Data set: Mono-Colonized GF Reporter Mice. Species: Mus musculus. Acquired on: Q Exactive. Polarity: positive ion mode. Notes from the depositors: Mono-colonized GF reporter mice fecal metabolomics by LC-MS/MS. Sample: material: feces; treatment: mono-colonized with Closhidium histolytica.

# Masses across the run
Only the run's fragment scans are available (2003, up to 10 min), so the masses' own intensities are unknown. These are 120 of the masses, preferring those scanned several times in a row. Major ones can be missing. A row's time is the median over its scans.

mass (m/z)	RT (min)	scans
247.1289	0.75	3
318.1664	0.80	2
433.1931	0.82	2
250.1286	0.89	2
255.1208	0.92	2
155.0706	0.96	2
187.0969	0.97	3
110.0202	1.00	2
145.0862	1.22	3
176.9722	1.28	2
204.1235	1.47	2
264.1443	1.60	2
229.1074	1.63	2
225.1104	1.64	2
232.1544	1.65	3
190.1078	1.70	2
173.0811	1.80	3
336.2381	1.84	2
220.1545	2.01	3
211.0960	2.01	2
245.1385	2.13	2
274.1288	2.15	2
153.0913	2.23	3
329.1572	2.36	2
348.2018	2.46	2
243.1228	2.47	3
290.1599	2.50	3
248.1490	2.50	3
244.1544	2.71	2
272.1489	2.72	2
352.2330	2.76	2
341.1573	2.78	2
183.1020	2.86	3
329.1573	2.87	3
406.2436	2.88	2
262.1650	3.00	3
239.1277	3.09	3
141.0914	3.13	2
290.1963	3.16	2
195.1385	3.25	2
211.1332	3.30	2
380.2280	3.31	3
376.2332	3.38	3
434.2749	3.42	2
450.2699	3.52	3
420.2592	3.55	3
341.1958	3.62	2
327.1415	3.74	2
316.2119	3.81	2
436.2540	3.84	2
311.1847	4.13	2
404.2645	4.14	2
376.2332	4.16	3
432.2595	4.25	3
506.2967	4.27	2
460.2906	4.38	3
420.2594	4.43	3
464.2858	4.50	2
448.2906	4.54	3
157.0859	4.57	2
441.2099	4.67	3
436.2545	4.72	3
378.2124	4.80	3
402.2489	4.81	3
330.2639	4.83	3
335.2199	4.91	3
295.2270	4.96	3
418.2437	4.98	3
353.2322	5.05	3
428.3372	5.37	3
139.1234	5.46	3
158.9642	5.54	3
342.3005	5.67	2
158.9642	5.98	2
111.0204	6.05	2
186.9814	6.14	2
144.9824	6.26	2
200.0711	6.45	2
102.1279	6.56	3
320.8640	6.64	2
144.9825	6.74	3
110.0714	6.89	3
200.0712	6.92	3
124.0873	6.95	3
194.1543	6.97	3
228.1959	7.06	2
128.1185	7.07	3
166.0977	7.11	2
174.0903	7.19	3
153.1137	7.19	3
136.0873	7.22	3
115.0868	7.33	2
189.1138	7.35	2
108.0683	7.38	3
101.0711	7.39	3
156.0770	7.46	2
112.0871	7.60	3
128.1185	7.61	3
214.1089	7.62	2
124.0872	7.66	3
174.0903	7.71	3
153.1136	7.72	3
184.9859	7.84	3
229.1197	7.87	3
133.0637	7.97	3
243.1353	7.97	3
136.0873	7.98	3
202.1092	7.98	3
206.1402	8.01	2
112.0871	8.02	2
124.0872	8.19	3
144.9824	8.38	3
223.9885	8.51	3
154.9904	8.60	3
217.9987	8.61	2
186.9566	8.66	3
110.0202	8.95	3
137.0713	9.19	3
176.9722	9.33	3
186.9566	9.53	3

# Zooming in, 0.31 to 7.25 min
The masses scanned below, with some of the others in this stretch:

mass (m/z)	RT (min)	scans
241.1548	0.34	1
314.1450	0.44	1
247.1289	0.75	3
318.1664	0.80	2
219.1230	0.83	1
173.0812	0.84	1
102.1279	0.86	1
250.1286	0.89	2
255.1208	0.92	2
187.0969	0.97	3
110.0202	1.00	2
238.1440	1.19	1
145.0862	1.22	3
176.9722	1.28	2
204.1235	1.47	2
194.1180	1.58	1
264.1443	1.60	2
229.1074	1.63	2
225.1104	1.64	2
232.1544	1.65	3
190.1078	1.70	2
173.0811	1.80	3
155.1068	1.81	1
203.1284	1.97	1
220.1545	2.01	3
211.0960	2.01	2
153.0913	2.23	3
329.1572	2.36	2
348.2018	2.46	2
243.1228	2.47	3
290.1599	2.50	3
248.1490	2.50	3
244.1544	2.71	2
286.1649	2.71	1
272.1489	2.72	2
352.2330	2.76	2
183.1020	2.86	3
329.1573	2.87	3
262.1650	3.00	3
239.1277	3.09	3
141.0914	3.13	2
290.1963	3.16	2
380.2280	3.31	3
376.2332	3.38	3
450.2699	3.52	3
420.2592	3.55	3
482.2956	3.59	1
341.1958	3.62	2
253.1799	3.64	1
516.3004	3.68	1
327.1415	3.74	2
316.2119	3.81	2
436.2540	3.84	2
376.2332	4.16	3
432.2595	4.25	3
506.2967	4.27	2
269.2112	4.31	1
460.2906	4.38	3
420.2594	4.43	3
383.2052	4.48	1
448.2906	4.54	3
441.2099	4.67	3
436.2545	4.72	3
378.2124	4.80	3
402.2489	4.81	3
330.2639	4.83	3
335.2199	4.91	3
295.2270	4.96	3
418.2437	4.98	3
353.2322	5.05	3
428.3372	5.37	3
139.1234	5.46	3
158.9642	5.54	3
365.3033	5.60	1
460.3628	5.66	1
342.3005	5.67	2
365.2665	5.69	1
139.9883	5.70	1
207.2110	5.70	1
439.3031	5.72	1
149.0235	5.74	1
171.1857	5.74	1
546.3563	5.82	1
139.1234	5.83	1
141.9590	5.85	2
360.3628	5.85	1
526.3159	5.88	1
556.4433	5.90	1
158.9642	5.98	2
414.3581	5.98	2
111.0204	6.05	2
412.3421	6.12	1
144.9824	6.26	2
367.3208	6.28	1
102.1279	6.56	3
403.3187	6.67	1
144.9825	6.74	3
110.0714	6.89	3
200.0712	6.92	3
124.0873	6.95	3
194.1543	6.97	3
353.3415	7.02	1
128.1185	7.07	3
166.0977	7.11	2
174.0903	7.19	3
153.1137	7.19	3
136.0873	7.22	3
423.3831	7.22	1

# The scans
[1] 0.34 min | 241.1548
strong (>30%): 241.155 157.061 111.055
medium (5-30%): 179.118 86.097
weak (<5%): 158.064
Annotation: Composition C12H21N2O3+; not identified further.
Fragment ions:
86.097 C5H12N+
111.055 C5H7N2O+
157.061 C6H9N2O3+
179.118 C10H15N2O+
241.155 C12H21N2O3+ (precursor)

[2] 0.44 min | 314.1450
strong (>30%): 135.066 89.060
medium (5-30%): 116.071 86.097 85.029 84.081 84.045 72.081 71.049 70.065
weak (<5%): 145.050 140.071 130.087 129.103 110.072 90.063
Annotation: Composition C11H24NO9+; not identified further.
Fragment ions:
71.049 C4H7O+
85.029 C4H5O2+
89.060 C4H9O2+
135.066 C5H11O4+
145.050 C6H9O4+

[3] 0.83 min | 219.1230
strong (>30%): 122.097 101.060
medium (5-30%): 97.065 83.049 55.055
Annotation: Composition C10H19O5+; not identified further. This ion alone may not settle the call. Much of the strong signal is not assigned to this ion.

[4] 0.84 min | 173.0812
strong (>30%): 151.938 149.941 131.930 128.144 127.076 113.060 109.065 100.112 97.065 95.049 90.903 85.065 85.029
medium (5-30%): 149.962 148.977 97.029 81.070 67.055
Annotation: Precursor loses CH2O2 to 127.076, C2H4O2 to 113.060, CH2O2 + H2O to 109.065. By mass alone: 127.076 C7H11O2+, 113.060 C6H9O2+, 109.065 C7H9O+, 97.029 C5H5O2+, 85.065 C5H9O+, 85.029 C4H5O2+, 81.070 C6H9+, 67.055 C5H7+. Formula: undetermined. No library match.

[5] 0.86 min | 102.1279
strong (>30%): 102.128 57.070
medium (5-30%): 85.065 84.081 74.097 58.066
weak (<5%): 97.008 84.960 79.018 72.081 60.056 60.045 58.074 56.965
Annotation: [M+H]+ of C6H15N; best candidate, uncertain: Triethylamine, CCN(CC)CC. Likely class: Organonitrogen compounds.
Candidates for C6H15N [M+H]+, with the chance of each:
Triethylamine, CCN(CC)CC: 69%
N,N-dimethylbutylamine, CCCCN(C)C: 3%
none of these: 28%
Fragment ions:
57.070 C4H9+
58.066 C3H8N+
72.081 C4H10N+
74.097 C4H12N+
102.128 C6H16N+ (precursor)

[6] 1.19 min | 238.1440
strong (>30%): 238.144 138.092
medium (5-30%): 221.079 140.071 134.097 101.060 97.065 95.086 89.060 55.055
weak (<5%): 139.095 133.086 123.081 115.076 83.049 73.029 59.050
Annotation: Composition C13H20NO3+; not identified further.
Fragment ions:
55.055 C4H7+
59.050 C3H7O+
73.029 C3H5O2+
83.049 C5H7O+
95.086 C7H11+
97.065 C6H9O+
101.060 C5H9O2+
115.076 C6H11O2+
134.097 C9H12N+
138.092 C8H12NO+
140.071 C7H10NO2+
238.144 C13H20NO3+ (precursor)

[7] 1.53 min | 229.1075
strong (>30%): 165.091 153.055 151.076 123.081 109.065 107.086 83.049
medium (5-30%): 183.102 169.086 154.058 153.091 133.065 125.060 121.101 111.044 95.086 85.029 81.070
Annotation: Ion C11H17O5+, likely [M+H]+ of C11H16O5; structure open.
Fragment ions:
81.070 C6H9+
83.049 C5H7O+
85.029 C4H5O2+
95.086 C7H11+
107.086 C8H11+
109.065 C7H9O+
111.044 C6H7O2+
125.060 C7H9O2+
133.065 C9H9O+
151.076 C9H11O2+
153.055 C8H9O3+
153.091 C9H13O2+
165.091 C10H13O2+
169.086 C9H13O3+
183.102 C10H15O3+

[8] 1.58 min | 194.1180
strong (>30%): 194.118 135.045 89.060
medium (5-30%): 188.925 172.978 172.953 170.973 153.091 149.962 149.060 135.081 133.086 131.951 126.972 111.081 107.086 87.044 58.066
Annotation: Composition C11H16NO2+; not identified further.
Fragment ions:
58.066 C3H8N+
87.044 C4H7O2+
107.086 C8H11+
111.081 C7H11O+
135.045 C8H7O2+
135.081 C9H11O+
149.060 C9H9O2+
153.091 C9H13O2+
194.118 C11H16NO2+ (precursor)

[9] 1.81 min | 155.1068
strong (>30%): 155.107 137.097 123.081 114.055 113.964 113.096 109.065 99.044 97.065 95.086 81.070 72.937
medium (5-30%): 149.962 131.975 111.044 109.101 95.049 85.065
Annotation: Composition C9H15O2+; not identified further.
Candidates for C9H14O2 [M+H]+, with the chance of each:
5-pentyl-3H-furan-2-one, CCCCCC1=CCC(=O)O1: 23%
3-methoxy-5,6-dimethylcyclohex-2-en-1-one, COC1=CC(=O)C(C)C(C)C1: 9%
6-methyl-2-prop-2-enyloxan-3-one, C=CCC1OC(C)CCC1=O: 4%
none of these: 64%
Fragment ions:
81.070 C6H9+
85.065 C5H9O+
95.049 C6H7O+
95.086 C7H11+
97.065 C6H9O+
99.044 C5H7O2+
109.065 C7H9O+
109.101 C8H13+
111.044 C6H7O2+
113.096 C7H13O+
155.107 C9H15O2+ (precursor)

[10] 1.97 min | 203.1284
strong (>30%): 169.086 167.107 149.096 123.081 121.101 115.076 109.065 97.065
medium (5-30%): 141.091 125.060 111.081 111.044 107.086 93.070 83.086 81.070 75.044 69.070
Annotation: Ion C10H19O4+, likely [M+H]+ of C10H18O4; structure open.
Fragment ions:
69.070 C5H9+
75.044 C3H7O2+
81.070 C6H9+
83.086 C6H11+
93.070 C7H9+
97.065 C6H9O+
107.086 C8H11+
109.065 C7H9O+
111.044 C6H7O2+
111.081 C7H11O+
115.076 C6H11O2+
125.060 C7H9O2+
141.091 C8H13O2+
149.096 C10H13O+
167.107 C10H15O2+
169.086 C9H13O3+

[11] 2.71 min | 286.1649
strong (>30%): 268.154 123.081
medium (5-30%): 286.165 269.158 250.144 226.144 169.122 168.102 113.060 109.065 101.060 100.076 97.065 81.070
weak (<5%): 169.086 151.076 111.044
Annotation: Ion C14H24NO5+, likely [M+H]+ of C14H23NO5; structure open.
Fragment ions:
81.070 C6H9+
97.065 C6H9O+
100.076 C5H10NO+
101.060 C5H9O2+
109.065 C7H9O+
111.044 C6H7O2+
113.060 C6H9O2+
151.076 C9H11O2+
168.102 C9H14NO2+
169.086 C9H13O3+
169.122 C10H17O2+
226.144 C12H20NO3+
250.144 C14H20NO3+
268.154 C14H22NO4+
286.165 C14H24NO5+ (precursor)

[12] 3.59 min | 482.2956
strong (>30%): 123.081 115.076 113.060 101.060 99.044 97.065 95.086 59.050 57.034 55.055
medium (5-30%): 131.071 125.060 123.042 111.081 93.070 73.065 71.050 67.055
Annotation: Ion C22H44NO10+, likely [M+NH4]+ of C22H40O10; structure open.
Fragment ions:
55.055 C4H7+
57.034 C3H5O+
59.050 C3H7O+
67.055 C5H7+
71.050 C4H7O+
73.065 C4H9O+
93.070 C7H9+
95.086 C7H11+
97.065 C6H9O+
99.044 C5H7O2+
101.060 C5H9O2+
111.081 C7H11O+
113.060 C6H9O2+
115.076 C6H11O2+
125.060 C7H9O2+
131.071 C6H11O3+

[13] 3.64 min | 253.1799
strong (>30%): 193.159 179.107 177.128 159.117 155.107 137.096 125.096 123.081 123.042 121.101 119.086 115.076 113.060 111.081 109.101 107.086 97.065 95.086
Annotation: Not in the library, but it fragments like Nootkatone (C=C(C)C1CCC2=CC(=O)CC(C)C2(C)C1) offset by +34.0055 = +H2O2. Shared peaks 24, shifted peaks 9. Ion C15H25O3+, neutral C15H24O3. The link is tentative.
Fragment ions:
95.086 C7H11+
97.065 C6H9O+
107.086 C8H11+
109.101 C8H13+
111.081 C7H11O+
113.060 C6H9O2+
115.076 C6H11O2+
119.086 C9H11+
125.096 C8H13O+
155.107 C9H15O2+
159.117 C12H15+
177.128 C12H17O+
179.107 C11H15O2+

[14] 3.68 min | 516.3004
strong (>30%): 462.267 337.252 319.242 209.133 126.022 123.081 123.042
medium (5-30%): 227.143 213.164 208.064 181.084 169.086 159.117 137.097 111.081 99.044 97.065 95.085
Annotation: Formula C26H45NO7S, ion [M+H]+. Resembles Taurocholic acid (CC(CCC(=O)NCCS(=O)(=O)O)C1CCC2C3C(O)CC4CC(O)CCC4(C)C3CC(O)C12C) but not peak for peak; possibly an isomer. Belongs to Steroids and steroid derivatives.
Fragment ions:
95.085 C7H11+
126.022 C2H8NO3S+
159.117 C12H15+
208.064 C7H14NO4S+
209.133 C16H17+
213.164 C16H21+
227.143 C16H19O+
319.242 C24H31+
337.252 C24H33O+
462.267 C26H40NO4S+

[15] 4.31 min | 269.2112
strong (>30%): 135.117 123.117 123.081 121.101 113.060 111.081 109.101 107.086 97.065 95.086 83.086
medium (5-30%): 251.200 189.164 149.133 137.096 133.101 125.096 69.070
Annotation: Composition C16H29O3+; not identified further.
Fragment ions:
69.070 C5H9+
83.086 C6H11+
95.086 C7H11+
97.065 C6H9O+
107.086 C8H11+
109.101 C8H13+
111.081 C7H11O+
113.060 C6H9O2+
123.117 C9H15+
125.096 C8H13O+
133.101 C10H13+
135.117 C10H15+
149.133 C11H17+
189.164 C14H21+
251.200 C16H27O2+

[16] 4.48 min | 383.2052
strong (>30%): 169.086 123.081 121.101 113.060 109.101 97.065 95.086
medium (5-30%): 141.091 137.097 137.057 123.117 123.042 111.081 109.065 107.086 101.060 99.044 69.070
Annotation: Ion C18H32NaO7+, likely [M+Na]+ of C18H32O7; structure open. This ion alone may not settle the call.
Fragment ions:
69.070 C5H9+
95.086 C7H11+
97.065 C6H9O+
99.044 C5H7O2+
101.060 C5H9O2+
107.086 C8H11+
109.065 C7H9O+
109.101 C8H13+
111.081 C7H11O+
113.060 C6H9O2+
123.042 C5H8NaO2+
123.117 C9H15+
137.057 C6H10NaO2+
141.091 C8H13O2+
169.086 C9H13O3+

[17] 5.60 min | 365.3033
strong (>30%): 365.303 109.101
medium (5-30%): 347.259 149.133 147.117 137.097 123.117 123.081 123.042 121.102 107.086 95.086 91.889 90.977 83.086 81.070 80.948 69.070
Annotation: Best ion formula, uncertain: C21H42NaO3+.
Fragment ions:
69.070 C5H9+
81.070 C6H9+
83.086 C6H11+
95.086 C7H11+
107.086 C8H11+
109.101 C8H13+
123.042 C5H8NaO2+
123.117 C9H15+
147.117 C11H15+
149.133 C11H17+
365.303 C21H42NaO3+ (precursor)

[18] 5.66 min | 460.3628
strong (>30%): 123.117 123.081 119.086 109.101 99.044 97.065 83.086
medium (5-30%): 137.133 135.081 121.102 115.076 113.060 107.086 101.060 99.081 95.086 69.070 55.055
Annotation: Best ion formula, uncertain: C25H50NO6+. This ion alone may not settle the call.
Fragment ions:
55.055 C4H7+
69.070 C5H9+
83.086 C6H11+
95.086 C7H11+
97.065 C6H9O+
99.044 C5H7O2+
99.081 C6H11O+
101.060 C5H9O2+
107.086 C8H11+
109.101 C8H13+
113.060 C6H9O2+
115.076 C6H11O2+
119.086 C9H11+
123.117 C9H15+
135.081 C9H11O+
137.133 C10H17+

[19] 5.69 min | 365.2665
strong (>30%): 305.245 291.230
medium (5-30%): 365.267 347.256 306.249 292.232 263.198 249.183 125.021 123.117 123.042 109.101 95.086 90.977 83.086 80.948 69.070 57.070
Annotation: Ion C20H38NaO4+, likely [M+Na]+ of C20H38O4; structure open.
Fragment ions:
57.070 C4H9+
69.070 C5H9+
83.086 C6H11+
95.086 C7H11+
109.101 C8H13+
123.042 C5H8NaO2+
123.117 C9H15+
125.021 C4H6NaO3+
249.183 C14H26NaO2+
263.198 C15H28NaO2+
291.230 C17H32NaO2+
305.245 C18H34NaO2+
347.256 C20H36NaO3+
365.267 C20H38NaO4+ (precursor)

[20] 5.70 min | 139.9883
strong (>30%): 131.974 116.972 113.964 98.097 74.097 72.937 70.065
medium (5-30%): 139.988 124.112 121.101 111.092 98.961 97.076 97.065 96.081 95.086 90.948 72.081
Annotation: Likely inorganic or metal-containing ion. This scan alone may not settle the call.

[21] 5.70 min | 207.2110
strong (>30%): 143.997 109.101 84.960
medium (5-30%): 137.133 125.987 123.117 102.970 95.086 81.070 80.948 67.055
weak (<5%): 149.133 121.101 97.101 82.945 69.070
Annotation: Best ion formula, uncertain: C15H27+. The call may need more than this one scan. Much of the strong signal is not assigned to this ion.

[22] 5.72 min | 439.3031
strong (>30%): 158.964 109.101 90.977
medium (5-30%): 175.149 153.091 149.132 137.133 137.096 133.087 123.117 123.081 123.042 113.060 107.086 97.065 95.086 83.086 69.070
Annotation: By mass alone: 149.132 C11H17+, 137.133 C10H17+, 133.087 C6H13O3+, 123.117 C9H15+, 109.101 C8H13+, 107.086 C8H11+, 97.065 C6H9O+, 95.086 C7H11+, 83.086 C6H11+, 69.070 C5H9+. Formula: undetermined. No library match.

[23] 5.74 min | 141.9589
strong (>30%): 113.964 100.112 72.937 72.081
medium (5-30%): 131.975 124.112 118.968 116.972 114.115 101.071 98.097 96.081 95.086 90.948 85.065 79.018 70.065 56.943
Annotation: Precursor loses CO to 113.964. Formula: undetermined. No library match.

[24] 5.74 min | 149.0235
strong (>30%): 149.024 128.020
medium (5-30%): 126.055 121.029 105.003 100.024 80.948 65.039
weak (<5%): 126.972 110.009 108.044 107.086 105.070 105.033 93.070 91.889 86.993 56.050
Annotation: Composition C8H5O3+; not identified further. This scan alone may not settle the call.

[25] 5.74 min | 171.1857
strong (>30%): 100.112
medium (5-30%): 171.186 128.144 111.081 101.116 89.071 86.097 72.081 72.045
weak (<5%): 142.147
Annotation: Ion C10H23N2+, likely [M+H]+ of C10H22N2; structure open.
Fragment ions:
72.081 C4H10N+
86.097 C5H12N+
100.112 C6H14N+
128.144 C8H18N+
171.186 C10H23N2+ (precursor)

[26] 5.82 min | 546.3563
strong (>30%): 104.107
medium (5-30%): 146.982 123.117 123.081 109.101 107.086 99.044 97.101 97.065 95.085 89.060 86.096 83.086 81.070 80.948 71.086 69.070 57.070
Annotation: A weak lead: LPC 18:0, C26H54NO7P, [M+Na]+.
Fragment ions:
57.070 C4H9+
69.070 C5H9+
71.086 C5H11+
81.070 C6H9+
83.086 C6H11+
86.096 C5H12N+
95.085 C7H11+
97.065 C6H9O+
97.101 C7H13+
99.044 C5H7O2+
104.107 C5H14NO+
107.086 C8H11+
109.101 C8H13+
123.117 C9H15+
146.982 C2H5NaO4P+

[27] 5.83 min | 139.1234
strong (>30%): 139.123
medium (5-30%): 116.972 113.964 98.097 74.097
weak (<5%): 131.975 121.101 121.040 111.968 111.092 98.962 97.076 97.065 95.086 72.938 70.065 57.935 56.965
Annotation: Best ion formula, uncertain: C8H15N2+. The call may need more than this one scan.

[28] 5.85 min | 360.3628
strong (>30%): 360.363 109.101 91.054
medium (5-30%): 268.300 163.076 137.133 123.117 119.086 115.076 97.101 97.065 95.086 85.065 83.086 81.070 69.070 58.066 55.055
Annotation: Best ion formula, uncertain: C25H46N+.
Candidates, with the chance of each:
Cetalkonium, CCCCCCCCCCCCCCCC[N+](C)(C)Cc1ccccc1 as [M]+: 24%
CC(C)CCCC(C)C1CCC2C3CCC4NCCC4(C)C3CCC12C as [M+H]+: 3%
none of these: 73%
Fragment ions:
55.055 C4H7+
58.066 C3H8N+
69.070 C5H9+
81.070 C6H9+
83.086 C6H11+
91.054 C7H7+
95.086 C7H11+
97.101 C7H13+
109.101 C8H13+
119.086 C9H11+
123.117 C9H15+
137.133 C10H17+
268.300 C18H38N+
360.363 C25H46N+ (precursor)

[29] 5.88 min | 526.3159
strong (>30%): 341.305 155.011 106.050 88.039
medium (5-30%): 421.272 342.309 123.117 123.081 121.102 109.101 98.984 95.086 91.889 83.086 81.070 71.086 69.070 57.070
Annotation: A weak lead: LPS 18:0, C24H48NO9P, [M+H]+.
Fragment ions:
57.070 C4H9+
69.070 C5H9+
71.086 C5H11+
81.070 C6H9+
83.086 C6H11+
88.039 C3H6NO2+
95.086 C7H11+
98.984 H4O4P+
106.050 C3H8NO3+
109.101 C8H13+
123.117 C9H15+
155.011 C3H8O5P+
341.305 C21H41O3+
421.272 C21H42O6P+

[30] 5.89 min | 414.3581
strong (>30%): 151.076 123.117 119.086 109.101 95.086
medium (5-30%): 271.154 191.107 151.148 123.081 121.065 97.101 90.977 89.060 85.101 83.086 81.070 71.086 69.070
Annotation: Ion C24H48NO4+, likely [M+NH4]+ of C24H44O4; structure open. This scan alone may not settle the call.
Fragment ions:
69.070 C5H9+
71.086 C5H11+
81.070 C6H9+
83.086 C6H11+
85.101 C6H13+
95.086 C7H11+
97.101 C7H13+
109.101 C8H13+
119.086 C9H11+
121.065 C8H9O+
123.117 C9H15+
151.076 C9H11O2+
151.148 C11H19+
191.107 C12H15O2+

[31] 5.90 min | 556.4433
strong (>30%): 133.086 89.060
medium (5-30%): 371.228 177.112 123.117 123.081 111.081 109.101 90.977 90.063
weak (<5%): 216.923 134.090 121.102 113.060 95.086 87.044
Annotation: [M+NH4]+ of C28H58O9; probably Octaethylene glycol monododecyl ether, CCCCCCCCCCCCOCCOCCOCCOCCOCCOCCOCCOCCO or a near isomer. Likely class: Organooxygen compounds.
Fragment ions:
87.044 C4H7O2+
89.060 C4H9O2+
95.086 C7H11+
109.101 C8H13+
111.081 C7H11O+
113.060 C6H9O2+
123.117 C9H15+
133.086 C6H13O3+
177.112 C8H17O4+
371.228 C16H35O9+

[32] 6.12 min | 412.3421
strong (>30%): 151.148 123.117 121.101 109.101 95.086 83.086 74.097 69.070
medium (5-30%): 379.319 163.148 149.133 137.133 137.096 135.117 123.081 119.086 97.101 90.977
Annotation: Composition C24H46NO4+; not identified further. Likely class: Prenol lipids.
Fragment ions:
69.070 C5H9+
83.086 C6H11+
95.086 C7H11+
97.101 C7H13+
109.101 C8H13+
119.086 C9H11+
123.117 C9H15+
135.117 C10H15+
137.133 C10H17+
149.133 C11H17+
151.148 C11H19+
163.148 C12H19+

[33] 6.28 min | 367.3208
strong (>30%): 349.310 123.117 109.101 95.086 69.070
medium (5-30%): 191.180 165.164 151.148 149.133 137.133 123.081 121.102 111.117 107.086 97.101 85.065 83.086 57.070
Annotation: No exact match. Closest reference: MG 18:1 ([M+H-H2O]+ 339.2894), shifted by +28.0313 (+C2H4). (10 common, 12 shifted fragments) That gives C23H43O3+. The link is tentative.
Fragment ions:
57.070 C4H9+
69.070 C5H9+
83.086 C6H11+
85.065 C5H9O+
95.086 C7H11+
97.101 C7H13+
107.086 C8H11+
109.101 C8H13+
111.117 C8H15+
123.117 C9H15+
137.133 C10H17+
149.133 C11H17+
151.148 C11H19+
165.164 C12H21+
191.180 C14H23+
349.310 C23H41O2+

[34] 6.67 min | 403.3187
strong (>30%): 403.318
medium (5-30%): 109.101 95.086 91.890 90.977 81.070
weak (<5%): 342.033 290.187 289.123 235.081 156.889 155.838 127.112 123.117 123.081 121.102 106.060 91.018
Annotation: Ion C24H44NaO3+, likely [M+Na]+ of C24H44O3; structure open. This ion alone may not settle the call.
Fragment ions:
81.070 C6H9+
95.086 C7H11+
109.101 C8H13+
123.117 C9H15+
127.112 C8H15O+
403.318 C24H44NaO3+ (precursor)

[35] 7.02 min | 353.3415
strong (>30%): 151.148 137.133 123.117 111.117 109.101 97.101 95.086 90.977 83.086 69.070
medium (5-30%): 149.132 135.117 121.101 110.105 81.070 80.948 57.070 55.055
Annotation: Composition C23H45O2+; not identified further.
Fragment ions:
55.055 C4H7+
57.070 C4H9+
69.070 C5H9+
81.070 C6H9+
83.086 C6H11+
95.086 C7H11+
97.101 C7H13+
109.101 C8H13+
111.117 C8H15+
123.117 C9H15+
135.117 C10H15+
137.133 C10H17+
149.132 C11H17+
151.148 C11H19+

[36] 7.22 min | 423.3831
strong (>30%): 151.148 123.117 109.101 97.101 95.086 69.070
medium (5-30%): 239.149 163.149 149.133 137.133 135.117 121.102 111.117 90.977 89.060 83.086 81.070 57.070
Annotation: Ion C27H51O3+, likely [M+H]+ of C27H50O3; structure open.
Fragment ions:
57.070 C4H9+
69.070 C5H9+
81.070 C6H9+
83.086 C6H11+
95.086 C7H11+
97.101 C7H13+
109.101 C8H13+
111.117 C8H15+
123.117 C9H15+
135.117 C10H15+
137.133 C10H17+
149.133 C11H17+
151.148 C11H19+
163.149 C12H19+

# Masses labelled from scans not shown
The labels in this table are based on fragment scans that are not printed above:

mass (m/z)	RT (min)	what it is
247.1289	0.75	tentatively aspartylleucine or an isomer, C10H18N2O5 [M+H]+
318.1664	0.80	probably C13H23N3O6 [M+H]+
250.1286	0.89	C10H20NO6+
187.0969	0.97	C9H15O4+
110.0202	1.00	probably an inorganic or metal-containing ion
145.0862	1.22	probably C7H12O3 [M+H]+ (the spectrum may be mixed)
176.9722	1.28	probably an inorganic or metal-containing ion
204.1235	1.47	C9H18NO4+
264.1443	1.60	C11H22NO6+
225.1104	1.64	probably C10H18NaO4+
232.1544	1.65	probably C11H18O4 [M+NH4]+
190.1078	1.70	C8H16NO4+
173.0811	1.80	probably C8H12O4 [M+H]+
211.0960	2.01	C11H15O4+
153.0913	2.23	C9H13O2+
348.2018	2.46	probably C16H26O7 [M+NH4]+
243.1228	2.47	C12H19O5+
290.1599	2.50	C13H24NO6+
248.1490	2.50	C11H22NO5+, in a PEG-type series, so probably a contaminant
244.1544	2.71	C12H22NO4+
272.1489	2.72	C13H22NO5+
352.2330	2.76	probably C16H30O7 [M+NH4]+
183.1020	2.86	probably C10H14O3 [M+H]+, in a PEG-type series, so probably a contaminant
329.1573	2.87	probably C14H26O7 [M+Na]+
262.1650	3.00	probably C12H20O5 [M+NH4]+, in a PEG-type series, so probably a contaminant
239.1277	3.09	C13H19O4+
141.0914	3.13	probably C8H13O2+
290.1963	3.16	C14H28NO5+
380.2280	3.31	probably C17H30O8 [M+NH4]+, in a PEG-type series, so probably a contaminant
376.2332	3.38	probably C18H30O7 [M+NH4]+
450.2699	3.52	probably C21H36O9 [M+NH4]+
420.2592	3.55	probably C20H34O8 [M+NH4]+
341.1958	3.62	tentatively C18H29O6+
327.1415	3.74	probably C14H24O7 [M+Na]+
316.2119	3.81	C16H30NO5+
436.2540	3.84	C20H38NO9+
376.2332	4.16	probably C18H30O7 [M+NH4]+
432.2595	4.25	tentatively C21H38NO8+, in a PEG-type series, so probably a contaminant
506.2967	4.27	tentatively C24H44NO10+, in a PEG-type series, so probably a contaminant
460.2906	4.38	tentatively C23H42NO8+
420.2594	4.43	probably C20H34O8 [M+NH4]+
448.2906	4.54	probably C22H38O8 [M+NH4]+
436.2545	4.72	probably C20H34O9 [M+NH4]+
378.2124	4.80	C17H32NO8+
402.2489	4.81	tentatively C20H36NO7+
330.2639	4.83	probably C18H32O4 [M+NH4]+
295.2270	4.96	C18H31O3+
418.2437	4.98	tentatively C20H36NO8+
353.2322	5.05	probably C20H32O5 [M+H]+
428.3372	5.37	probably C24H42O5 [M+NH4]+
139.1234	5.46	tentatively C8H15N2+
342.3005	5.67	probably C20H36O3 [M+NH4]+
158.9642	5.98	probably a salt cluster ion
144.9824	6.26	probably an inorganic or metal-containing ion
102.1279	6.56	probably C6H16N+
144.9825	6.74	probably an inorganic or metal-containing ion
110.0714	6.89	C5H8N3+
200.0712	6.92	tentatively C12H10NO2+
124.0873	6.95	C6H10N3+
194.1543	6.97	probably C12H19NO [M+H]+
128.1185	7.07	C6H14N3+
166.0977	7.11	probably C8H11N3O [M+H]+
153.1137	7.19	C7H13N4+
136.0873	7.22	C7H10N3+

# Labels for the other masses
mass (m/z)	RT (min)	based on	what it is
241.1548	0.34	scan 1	C12H21N2O3+
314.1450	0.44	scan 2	C11H24NO9+
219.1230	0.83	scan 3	probably C10H19O5+ (the spectrum may be mixed)
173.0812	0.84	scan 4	unassigned
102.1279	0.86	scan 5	tentatively Triethylamine, C6H15N [M+H]+, usually a lab contaminant
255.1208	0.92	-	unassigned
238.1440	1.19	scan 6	C13H20NO3+
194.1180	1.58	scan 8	C11H16NO2+
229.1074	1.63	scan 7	probably C11H16O5 [M+H]+
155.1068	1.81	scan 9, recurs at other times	C9H15O2+ (perhaps background, or a peak's tail)
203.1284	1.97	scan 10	probably C10H18O4 [M+H]+
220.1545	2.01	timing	probably [M+NH4]+ of the molecule that gives 203.1284 (C10H18O4)
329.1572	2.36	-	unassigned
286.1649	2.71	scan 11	probably C14H23NO5 [M+H]+
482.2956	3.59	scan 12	probably C22H40O10 [M+NH4]+
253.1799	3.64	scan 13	C15H25O3+
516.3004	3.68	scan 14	tentatively Taurocholic acid or an isomer, C26H45NO7S [M+H]+
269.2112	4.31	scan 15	C16H29O3+
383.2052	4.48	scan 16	probably C18H32O7 [M+Na]+
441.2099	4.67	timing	probably [M+Na]+ of the molecule that gives 436.2545 (C20H34O9)
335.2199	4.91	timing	probably [M+Na]+ of the molecule that gives 330.2639 (C18H32O4)
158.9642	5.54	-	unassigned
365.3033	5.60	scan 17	tentatively C21H42NaO3+
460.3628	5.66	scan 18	tentatively C25H50NO6+
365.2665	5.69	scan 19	probably C20H38O4 [M+Na]+
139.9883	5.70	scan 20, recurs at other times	probably an inorganic or metal-containing ion (perhaps background, or a peak's tail)
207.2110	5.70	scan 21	tentatively C15H27+ (the spectrum may be mixed)
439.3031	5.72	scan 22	unassigned
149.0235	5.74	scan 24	probably C8H5O3+
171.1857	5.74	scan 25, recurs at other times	probably C10H22N2 [M+H]+ (perhaps background, or a peak's tail)
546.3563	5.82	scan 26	tentatively LPC 18:0, C26H54NO7P [M+Na]+
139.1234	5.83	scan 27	tentatively C8H15N2+
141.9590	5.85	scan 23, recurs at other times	unassigned (perhaps background, or a peak's tail)
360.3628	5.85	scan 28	tentatively C25H46N+
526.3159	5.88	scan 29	tentatively LPS 18:0, C24H48NO9P [M+H]+
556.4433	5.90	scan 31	likely Octaethylene glycol monododecyl ether or an isomer, C28H58O9 [M+NH4]+, usually a lab contaminant
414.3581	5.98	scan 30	probably C24H44O4 [M+NH4]+
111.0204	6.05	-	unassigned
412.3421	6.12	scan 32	C24H46NO4+
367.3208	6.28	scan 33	C23H43O3+
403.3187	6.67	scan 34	probably C24H44O3 [M+Na]+
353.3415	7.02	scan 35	C23H45O2+
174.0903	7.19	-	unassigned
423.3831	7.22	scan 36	probably C27H50O3 [M+H]+

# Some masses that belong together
- At 1.97 min, 2 masses probably come from one molecule, C10H18O4: 203.1284 [M+H]+ and 220.1545 [M+NH4]+.
- At 4.72 min, 2 masses probably come from one molecule, C20H34O9: 436.2545 [M+NH4]+ and 441.2099 [M+Na]+.
- At 4.83 min, 2 masses probably come from one molecule, C18H32O4: 330.2639 [M+NH4]+ and 335.2199 [M+Na]+.